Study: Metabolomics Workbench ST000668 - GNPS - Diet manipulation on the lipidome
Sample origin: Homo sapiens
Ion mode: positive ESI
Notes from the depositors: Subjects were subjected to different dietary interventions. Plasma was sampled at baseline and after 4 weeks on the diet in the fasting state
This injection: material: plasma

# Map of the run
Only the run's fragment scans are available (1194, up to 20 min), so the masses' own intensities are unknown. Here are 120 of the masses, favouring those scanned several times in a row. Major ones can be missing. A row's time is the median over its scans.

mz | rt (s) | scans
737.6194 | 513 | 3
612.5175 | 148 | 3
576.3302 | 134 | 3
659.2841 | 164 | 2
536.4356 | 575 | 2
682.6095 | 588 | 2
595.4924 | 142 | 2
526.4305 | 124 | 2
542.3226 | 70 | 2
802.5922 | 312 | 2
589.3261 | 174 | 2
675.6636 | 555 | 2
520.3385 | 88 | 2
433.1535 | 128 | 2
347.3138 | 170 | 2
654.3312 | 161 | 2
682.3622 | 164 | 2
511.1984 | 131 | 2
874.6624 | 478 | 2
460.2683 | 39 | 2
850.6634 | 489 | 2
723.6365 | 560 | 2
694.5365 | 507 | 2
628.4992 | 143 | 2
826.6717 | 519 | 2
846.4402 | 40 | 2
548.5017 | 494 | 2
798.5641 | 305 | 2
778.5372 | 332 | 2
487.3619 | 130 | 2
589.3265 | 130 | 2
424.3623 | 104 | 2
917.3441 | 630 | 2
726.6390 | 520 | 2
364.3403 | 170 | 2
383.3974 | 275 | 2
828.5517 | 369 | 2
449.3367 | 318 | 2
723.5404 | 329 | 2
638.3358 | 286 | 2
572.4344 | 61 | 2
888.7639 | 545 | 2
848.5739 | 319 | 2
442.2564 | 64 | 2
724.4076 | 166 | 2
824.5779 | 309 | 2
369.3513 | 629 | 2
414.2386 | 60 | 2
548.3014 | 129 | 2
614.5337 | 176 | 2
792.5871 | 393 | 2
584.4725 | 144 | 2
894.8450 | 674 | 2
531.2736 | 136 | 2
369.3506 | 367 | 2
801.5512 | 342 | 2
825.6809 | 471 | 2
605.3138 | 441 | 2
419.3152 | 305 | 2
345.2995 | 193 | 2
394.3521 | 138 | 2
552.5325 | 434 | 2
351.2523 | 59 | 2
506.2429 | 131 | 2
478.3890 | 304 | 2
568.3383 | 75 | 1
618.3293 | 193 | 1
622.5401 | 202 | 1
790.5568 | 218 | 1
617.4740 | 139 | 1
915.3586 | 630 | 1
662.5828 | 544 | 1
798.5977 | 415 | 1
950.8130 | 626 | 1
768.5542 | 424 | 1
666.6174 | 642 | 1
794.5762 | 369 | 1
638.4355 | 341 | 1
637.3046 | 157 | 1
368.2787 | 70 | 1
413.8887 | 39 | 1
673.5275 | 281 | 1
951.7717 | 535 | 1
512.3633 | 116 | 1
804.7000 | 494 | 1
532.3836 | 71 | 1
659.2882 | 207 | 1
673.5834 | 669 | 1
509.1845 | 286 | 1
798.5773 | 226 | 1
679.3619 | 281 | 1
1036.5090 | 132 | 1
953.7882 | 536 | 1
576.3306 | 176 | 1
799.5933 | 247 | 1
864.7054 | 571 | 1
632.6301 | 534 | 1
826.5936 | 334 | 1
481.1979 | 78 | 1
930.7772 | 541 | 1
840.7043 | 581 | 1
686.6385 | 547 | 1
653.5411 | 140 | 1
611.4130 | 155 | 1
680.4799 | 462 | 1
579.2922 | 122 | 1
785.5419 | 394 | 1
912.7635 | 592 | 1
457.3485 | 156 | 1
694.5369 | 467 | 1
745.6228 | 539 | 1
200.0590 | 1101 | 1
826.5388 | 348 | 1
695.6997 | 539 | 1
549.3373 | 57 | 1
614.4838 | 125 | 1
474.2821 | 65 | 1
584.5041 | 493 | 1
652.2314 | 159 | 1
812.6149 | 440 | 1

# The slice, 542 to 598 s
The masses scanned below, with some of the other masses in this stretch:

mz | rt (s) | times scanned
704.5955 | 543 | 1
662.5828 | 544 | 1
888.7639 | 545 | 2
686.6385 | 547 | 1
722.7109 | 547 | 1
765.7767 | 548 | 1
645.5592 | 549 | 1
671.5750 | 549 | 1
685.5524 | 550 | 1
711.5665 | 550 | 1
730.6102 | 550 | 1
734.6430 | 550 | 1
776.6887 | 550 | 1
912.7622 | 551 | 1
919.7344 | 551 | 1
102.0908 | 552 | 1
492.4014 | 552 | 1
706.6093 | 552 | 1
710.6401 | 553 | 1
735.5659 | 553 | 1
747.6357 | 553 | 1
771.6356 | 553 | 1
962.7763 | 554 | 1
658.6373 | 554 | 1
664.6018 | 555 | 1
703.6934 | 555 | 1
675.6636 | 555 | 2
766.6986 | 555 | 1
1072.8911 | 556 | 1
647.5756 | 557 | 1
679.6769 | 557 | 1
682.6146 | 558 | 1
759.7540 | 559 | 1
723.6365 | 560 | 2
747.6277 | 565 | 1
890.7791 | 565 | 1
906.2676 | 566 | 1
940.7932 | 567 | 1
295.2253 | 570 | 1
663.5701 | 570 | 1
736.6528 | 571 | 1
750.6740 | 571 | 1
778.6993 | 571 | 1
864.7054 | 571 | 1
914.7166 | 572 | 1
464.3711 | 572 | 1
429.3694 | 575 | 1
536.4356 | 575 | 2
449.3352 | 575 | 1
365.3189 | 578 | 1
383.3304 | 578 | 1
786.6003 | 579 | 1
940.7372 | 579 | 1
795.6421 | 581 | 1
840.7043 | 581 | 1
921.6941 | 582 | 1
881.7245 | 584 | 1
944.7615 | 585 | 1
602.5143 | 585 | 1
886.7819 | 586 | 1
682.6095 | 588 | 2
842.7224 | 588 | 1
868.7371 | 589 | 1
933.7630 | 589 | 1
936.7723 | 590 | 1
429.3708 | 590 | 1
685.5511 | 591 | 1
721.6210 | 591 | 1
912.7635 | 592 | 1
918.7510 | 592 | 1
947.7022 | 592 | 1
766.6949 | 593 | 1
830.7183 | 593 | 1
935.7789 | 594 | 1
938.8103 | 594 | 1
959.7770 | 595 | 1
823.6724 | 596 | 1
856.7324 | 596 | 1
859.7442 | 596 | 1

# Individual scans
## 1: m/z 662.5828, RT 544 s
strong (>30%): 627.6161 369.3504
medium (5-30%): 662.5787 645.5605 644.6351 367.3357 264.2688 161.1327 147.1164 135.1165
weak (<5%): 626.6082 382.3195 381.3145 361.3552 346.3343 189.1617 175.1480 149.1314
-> Fragments are those of a cholesteryl ester. Mass fits CE 18:4, C45H72O2, as [M+NH4]+. The chain is known only by its carbons and double bonds.
Peak assignments:
135.1165 C10H15+
147.1164 C11H15+
161.1327 C12H17+
264.2688 C18H34N+
367.3357 C27H43+
369.3504 C27H45+
381.3145 C27H41O+
645.5605 C45H73O2+ (NH3 lost)
662.5787 precursor

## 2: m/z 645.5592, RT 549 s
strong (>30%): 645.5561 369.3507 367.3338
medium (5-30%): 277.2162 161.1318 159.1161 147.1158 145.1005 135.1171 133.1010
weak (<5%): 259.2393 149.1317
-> Comes out with scan 1, and the two masses fit one molecule, C45H72O2, as [M+NH4]+ there and [M+H]+ here. A weak lead: CE 18:4, C45H72O2, [M+H]+. (p = 0.58).
Peak assignments:
133.1010 C10H13+
135.1171 C10H15+
145.1005 C11H13+
147.1158 C11H15+
159.1161 C12H15+
161.1318 C12H17+
277.2162 C18H29O2+
367.3338 C27H43+
369.3507 C27H45+
645.5561 precursor

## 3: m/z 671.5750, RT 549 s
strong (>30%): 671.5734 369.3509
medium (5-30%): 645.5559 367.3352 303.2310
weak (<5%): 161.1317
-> Probably CE 20:5, C47H74O2, as [M+H]+. (p = 0.75).
Peak assignments:
303.2310 C20H31O2+
367.3352 C27H43+
369.3509 C27H45+
645.5559 C45H73O2+ (C2H2 lost)
671.5734 precursor

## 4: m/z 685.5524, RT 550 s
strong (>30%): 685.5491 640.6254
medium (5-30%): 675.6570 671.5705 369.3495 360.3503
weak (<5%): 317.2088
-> Best ion formula, uncertain: C45H74NaO3+. A better scan would help confirm this. Much of the strong signal is not assigned to this ion.

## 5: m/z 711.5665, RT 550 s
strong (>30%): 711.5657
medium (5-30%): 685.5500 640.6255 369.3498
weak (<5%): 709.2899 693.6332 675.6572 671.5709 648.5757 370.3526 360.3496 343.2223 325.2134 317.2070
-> Best ion formula, uncertain: C47H76NaO3+. (p = 0.57).
Peak assignments:
317.2070 C18H30NaO3+
343.2223 C20H32NaO3+
711.5657 precursor

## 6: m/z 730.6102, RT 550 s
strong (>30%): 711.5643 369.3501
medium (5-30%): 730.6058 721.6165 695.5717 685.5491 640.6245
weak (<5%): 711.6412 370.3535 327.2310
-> A weak lead: CE 22:6;O, C49H76O3, [M+NH4]+. (p = 0.53).
Peak assignments:
369.3501 C27H45+
685.5491 C47H73O3+ (C2H7N lost)
695.5717 C49H75O2+ (H2O + NH3 lost)
730.6058 precursor

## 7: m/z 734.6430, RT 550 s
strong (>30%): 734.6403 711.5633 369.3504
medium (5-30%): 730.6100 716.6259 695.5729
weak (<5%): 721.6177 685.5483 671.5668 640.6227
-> Likely formula C49H80O3 ([M+NH4]+, ion C49H84NO3+). A better scan would help confirm this. (p = 0.73).
Peak assignments:
369.3504 C27H45+
734.6403 precursor
Chance of each structure for C49H80O3 [M+NH4]+:
CCCCCc1oc(C=CCCCCCCCCC(=O)OC2CCC3(C)C(=CCC4C3CCC3(C)C(C(C)CCCC(C)C)CCC43)C2)c(C)c1C 0.27
not listed 0.73

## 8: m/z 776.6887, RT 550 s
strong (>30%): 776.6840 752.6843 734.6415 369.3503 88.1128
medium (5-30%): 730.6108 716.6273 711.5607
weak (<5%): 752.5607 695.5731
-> Precursor loses C3H6 to 734.6415. Fragments with one fitting formula: 88.1128 C5H14N+.

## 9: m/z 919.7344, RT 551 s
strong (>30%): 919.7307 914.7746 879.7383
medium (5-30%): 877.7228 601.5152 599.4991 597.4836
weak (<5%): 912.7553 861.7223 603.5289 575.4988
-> Best ion formula, uncertain: C57H100NaO7+.
Peak assignments:
877.7228 C55H98NaO6+ (C2H2O lost)
919.7307 precursor

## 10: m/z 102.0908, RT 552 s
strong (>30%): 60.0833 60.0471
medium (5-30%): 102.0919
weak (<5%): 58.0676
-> Best ion formula, uncertain: C5H12NO+. Much of the strong signal is not assigned to this ion.

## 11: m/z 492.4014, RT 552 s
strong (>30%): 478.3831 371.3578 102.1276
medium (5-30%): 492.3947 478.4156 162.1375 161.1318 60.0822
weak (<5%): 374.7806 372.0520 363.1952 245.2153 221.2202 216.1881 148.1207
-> Best ion formula, uncertain: C30H54NO4+. A better scan would help confirm this.

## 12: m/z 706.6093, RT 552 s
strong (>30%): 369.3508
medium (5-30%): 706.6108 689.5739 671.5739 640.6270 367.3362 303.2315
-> [M+NH4]+ of CE 20:4;O, C47H76O3. (p = 0.96).
Peak assignments:
303.2315 C20H31O2+
367.3362 C27H43+
369.3508 C27H45+
671.5739 C47H75O2+ (H2O + NH3 lost)
706.6108 precursor

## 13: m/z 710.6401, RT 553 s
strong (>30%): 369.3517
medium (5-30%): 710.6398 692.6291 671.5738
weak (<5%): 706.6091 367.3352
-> Ranked ion formulas (unconfirmed): C47H84NO3+ 0.77; C42H84N3O5+ 0.22. Assuming C47H84NO3+: assigned product ions: 692.6291 C47H82NO2+, 369.3517 C27H45+, 367.3352 C27H43+.

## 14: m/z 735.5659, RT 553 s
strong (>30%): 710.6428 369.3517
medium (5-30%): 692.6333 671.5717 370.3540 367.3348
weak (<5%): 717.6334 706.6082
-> Comes out with scan 6, and the two masses fit one molecule, C49H76O3, as [M+NH4]+ there and [M+Na]+ here. A weak lead: CE 22:6;O, C49H76O3, [M+Na]+. This ion alone may not settle the call. (p = 0.69).
Peak assignments:
369.3517 C27H45+

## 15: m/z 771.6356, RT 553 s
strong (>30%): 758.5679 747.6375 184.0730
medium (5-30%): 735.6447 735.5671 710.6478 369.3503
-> Best ion formula, uncertain: C44H88N2O6P+.

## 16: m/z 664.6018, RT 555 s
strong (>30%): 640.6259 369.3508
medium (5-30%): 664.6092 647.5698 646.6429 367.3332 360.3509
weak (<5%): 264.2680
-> Lipid: CE 18:3 (C45H74O2, [M+NH4]+). Double-bond position and branching are not determined.
Peak assignments:
367.3332 C27H43+
369.3508 C27H45+
664.6092 precursor

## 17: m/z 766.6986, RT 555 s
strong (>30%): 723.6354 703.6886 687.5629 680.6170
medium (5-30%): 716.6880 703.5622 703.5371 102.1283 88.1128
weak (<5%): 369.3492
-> Fragments with one fitting formula: 102.1283 C6H16N+, 88.1128 C5H14N+.

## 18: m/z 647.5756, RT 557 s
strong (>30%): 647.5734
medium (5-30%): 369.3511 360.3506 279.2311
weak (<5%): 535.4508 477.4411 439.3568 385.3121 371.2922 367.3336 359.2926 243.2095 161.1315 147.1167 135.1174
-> Comes out with scan 16, and the two masses fit one molecule, C45H74O2, as [M+NH4]+ there and [M+H]+ here. A weak lead: CE 18:3, C45H74O2, [M+H]+. (p = 0.50).
Peak assignments:
279.2311 C18H31O2+
359.2926 C24H39O2+
367.3336 C27H43+
369.3511 C27H45+
371.2922 C25H39O2+
647.5734 precursor

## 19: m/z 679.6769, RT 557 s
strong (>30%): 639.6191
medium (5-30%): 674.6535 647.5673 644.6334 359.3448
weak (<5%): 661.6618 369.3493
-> Likely inorganic or metal-containing ion. A better scan would help confirm this. (p = 0.75)

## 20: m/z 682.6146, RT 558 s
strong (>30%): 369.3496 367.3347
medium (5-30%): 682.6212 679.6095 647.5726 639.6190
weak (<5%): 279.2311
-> [M+NH4]+ of CE 18:2;O, C45H76O3. (p = 0.96).
Peak assignments:
367.3347 C27H43+
369.3496 C27H45+
647.5726 C45H75O2+ (H2O + NH3 lost)

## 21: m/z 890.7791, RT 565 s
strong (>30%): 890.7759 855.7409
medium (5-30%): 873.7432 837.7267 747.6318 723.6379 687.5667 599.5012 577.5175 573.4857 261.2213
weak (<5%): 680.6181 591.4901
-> Likely formula C55H100O7 ([M+NH4]+, ion C55H104NO7+). (p = 0.96). Likely class: Glycerolipids.
Peak assignments:
261.2213 C18H29O+
573.4857 C37H65O4+
577.5175 C37H69O4+
747.6318 C46H85NO6+•
837.7267 C55H97O5+ (2 H2O + NH3 lost)
855.7409 C55H99O6+ (H2O + NH3 lost)
890.7759 precursor

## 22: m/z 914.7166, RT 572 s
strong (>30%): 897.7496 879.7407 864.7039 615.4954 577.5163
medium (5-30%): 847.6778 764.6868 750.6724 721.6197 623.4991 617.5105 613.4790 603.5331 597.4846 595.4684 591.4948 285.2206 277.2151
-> Best ion formula, uncertain: C59H96NO6+. (p = 0.89).
Peak assignments:
277.2151 C18H29O2+
285.2206 C20H29O+
577.5163 C37H69O4+
595.4684 C39H63O4+
597.4846 C39H65O4+
603.5331 C39H71O4+
613.4790 C39H65O5+
615.4954 C39H67O5+
617.5105 C39H69O5+
623.4991 C41H67O4+
750.6724 C50H88NO3+
764.6868 C51H90NO3+
847.6778 C55H91O6+ (C4H5N lost)
864.7039 C55H94NO6+ (C4H2 lost)

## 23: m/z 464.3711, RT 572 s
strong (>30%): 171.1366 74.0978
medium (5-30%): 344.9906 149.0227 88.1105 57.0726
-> Best ion formula, uncertain: C28H50NO4+. A better scan would help confirm this.

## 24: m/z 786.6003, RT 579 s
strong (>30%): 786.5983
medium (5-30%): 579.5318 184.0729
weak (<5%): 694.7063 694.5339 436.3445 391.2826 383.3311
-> PC 36:2, C44H84NO8P, [M+H]+; phosphatidylcholine by its class-specific fragments. Only the total of carbons and double bonds is known.
Peak assignments:
184.0729 C5H15NO4P+
383.3311 C27H43O+
579.5318 C37H71O4+
694.5339 C37H77NO8P+ (C7H8 lost)
786.5983 precursor

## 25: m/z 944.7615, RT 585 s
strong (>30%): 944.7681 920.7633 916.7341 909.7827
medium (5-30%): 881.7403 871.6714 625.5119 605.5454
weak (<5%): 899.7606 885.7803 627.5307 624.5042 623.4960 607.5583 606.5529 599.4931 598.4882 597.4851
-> Best ion formula, uncertain: C61H102NO6+. A better scan would help confirm this.

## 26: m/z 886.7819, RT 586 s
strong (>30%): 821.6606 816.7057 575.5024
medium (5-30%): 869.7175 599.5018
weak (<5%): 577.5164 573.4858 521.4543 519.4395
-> Ion formula C56H104NO6+; adduct and structure open. (p = 0.98). Likely class: Glycerolipids.
Peak assignments:
519.4395 C33H59O4+
521.4543 C33H61O4+
575.5024 C37H67O4+
599.5018 C39H67O4+
816.7057 C51H94NO6+ (C5H10 lost)

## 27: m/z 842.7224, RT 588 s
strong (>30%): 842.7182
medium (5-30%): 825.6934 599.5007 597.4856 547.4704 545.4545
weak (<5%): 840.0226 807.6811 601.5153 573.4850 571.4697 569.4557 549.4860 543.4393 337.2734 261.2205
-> [M+NH4]+ of TG 50:5, C53H92O6 (rule-based lipid annotation).
Peak assignments:
261.2205 C18H29O+
337.2734 C21H37O3+
543.4393 C35H59O4+
545.4545 C35H61O4+
547.4704 C35H63O4+
549.4860 C35H65O4+
571.4697 C37H63O4+
573.4850 C37H65O4+
597.4856 C39H65O4+
599.5007 C39H67O4+
601.5153 C39H69O4+
807.6811 C53H91O5+ (H2O + NH3 lost)
825.6934 C53H93O6+ (NH3 lost)
842.7182 precursor

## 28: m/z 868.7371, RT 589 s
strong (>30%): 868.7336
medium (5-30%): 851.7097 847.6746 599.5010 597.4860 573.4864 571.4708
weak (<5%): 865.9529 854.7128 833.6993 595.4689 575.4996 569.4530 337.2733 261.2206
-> Level 3: TG 52:6 | C55H94O6 | [M+NH4]+.
Peak assignments:
261.2206 C18H29O+
571.4708 C37H63O4+
573.4864 C37H65O4+
575.4996 C37H67O4+
597.4860 C39H65O4+
599.5010 C39H67O4+
833.6993 C55H93O5+ (H2O + NH3 lost)
851.7097 C55H95O6+ (NH3 lost)
868.7336 precursor

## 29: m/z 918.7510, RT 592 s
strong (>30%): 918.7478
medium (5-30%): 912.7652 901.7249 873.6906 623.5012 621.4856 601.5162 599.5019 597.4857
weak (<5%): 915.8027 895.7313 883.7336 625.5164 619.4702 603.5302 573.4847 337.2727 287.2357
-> Lipid: TG 56:9 (C59H96O6, [M+NH4]+). Only the total of carbons and double bonds is known.
Peak assignments:
287.2357 C20H31O+
337.2727 C21H37O3+
573.4847 C37H65O4+
597.4857 C39H65O4+
599.5019 C39H67O4+
601.5162 C39H69O4+
603.5302 C39H71O4+
619.4702 C41H63O4+
621.4856 C41H65O4+
623.5012 C41H67O4+
625.5164 C41H69O4+
873.6906 C57H93O6+ (C2H7N lost)
883.7336 C59H97NO4+•
901.7249 C59H97O6+ (NH3 lost)
918.7478 precursor

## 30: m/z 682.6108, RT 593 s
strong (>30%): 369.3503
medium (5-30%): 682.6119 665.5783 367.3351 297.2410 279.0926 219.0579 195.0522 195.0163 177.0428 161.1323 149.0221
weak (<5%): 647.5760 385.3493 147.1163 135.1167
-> [M+NH4]+ of CE 18:2;O, C45H76O3. (p = 0.93).
Peak assignments:
149.0221 C8H5O3+
161.1323 C12H17+
297.2410 C18H33O3+
367.3351 C27H43+
369.3503 C27H45+
647.5760 C45H75O2+ (H2O + NH3 lost)
682.6119 precursor

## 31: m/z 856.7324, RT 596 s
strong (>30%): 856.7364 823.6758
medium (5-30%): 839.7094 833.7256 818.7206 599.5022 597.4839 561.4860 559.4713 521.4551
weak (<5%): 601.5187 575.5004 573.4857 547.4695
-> Ion formula C54H98NO6+; adduct and structure open.

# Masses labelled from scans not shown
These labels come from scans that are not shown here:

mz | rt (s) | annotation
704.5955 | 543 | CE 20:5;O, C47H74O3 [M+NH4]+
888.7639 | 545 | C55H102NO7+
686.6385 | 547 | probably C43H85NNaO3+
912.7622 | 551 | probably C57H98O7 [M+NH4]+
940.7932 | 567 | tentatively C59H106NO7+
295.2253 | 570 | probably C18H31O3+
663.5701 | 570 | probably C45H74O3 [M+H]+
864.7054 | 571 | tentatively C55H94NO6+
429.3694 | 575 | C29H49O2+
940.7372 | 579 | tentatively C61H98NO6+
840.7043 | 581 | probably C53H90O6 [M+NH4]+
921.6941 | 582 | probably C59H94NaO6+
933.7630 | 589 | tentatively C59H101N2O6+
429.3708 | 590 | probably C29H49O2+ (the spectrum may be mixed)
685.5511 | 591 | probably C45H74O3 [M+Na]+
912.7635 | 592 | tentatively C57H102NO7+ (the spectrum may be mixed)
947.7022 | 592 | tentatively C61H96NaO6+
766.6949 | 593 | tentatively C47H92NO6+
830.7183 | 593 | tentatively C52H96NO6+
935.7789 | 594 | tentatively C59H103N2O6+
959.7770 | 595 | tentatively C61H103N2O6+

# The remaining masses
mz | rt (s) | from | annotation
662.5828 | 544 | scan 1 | CE 18:4, C45H72O2 [M+NH4]+
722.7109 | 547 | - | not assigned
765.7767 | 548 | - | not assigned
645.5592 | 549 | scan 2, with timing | probably [M+H]+ of the molecule that gives 662.5828 (CE 18:4)
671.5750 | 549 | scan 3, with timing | likely CE 20:5, C47H74O2 [M+H]+, though it may just be [M+H-H2O]+ of the molecule that gives 706.6093 (CE 20:4;O)
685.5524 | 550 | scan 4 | tentatively C45H74NaO3+ (the spectrum may be mixed)
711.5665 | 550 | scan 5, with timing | probably [M+Na]+ of the molecule that gives 706.6093 (CE 20:4;O)
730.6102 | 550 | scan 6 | tentatively CE 22:6;O, C49H76O3 [M+NH4]+
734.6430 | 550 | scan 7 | probably C49H80O3 [M+NH4]+
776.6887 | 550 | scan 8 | not assigned
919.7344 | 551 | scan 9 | tentatively C57H100NaO7+
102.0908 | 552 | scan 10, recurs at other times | tentatively C5H12NO+ (the spectrum may be mixed) (perhaps background, or a peak's tail)
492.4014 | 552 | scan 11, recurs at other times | tentatively C30H54NO4+ (perhaps background, or a peak's tail)
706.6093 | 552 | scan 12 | CE 20:4;O, C47H76O3 [M+NH4]+
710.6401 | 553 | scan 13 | not assigned
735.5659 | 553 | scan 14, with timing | probably [M+Na]+ of the molecule that gives 730.6102 (tentatively CE 22:6;O)
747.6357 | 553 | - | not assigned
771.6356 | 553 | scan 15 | tentatively C44H88N2O6P+
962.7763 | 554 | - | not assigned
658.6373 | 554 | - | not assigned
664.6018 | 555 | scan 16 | CE 18:3, C45H74O2 [M+NH4]+
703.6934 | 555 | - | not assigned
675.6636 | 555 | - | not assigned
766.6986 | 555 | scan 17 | not assigned
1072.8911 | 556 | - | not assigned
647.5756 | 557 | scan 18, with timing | probably [M+H]+ of the molecule that gives 664.6018 (CE 18:3)
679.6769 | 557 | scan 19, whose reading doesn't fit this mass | not assigned
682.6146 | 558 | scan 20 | CE 18:2;O, C45H76O3 [M+NH4]+
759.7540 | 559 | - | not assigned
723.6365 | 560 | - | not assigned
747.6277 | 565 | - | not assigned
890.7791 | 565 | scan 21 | probably C55H100O7 [M+NH4]+
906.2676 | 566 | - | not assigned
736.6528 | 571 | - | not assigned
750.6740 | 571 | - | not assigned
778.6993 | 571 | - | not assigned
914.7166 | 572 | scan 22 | tentatively C59H96NO6+
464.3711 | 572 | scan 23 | tentatively C28H50NO4+
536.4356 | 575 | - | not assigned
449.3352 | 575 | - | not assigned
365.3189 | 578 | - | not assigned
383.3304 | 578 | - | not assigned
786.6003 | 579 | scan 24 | PC 36:2, C44H84NO8P [M+H]+
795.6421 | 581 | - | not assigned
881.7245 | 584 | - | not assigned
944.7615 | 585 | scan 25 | tentatively C61H102NO6+
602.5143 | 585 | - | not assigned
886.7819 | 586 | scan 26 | C56H104NO6+
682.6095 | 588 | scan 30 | CE 18:2;O, C45H76O3 [M+NH4]+
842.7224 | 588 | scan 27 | TG 50:5, C53H92O6 [M+NH4]+
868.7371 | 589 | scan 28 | TG 52:6, C55H94O6 [M+NH4]+
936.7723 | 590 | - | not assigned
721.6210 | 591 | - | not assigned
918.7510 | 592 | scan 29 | TG 56:9, C59H96O6 [M+NH4]+
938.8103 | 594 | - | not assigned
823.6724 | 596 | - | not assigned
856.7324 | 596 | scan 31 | probably C54H98NO6+
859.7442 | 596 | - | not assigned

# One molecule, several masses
- At 544 s, 2 masses probably come from one molecule, CE 18:4 (C45H72O2): 662.5828 [M+NH4]+ and 645.5592 [M+H]+.
- At 550 s, 2 masses probably come from one molecule, tentatively CE 22:6;O (C49H76O3): 730.6102 [M+NH4]+ and 735.5659 [M+Na]+.
- At 552 s, 2 masses probably come from one molecule, CE 20:4;O (C47H76O3): 706.6093 [M+NH4]+ and 711.5665 [M+Na]+.
- At 555 s, 2 masses probably come from one molecule, CE 18:3 (C45H74O2): 664.6018 [M+NH4]+ and 647.5756 [M+H]+.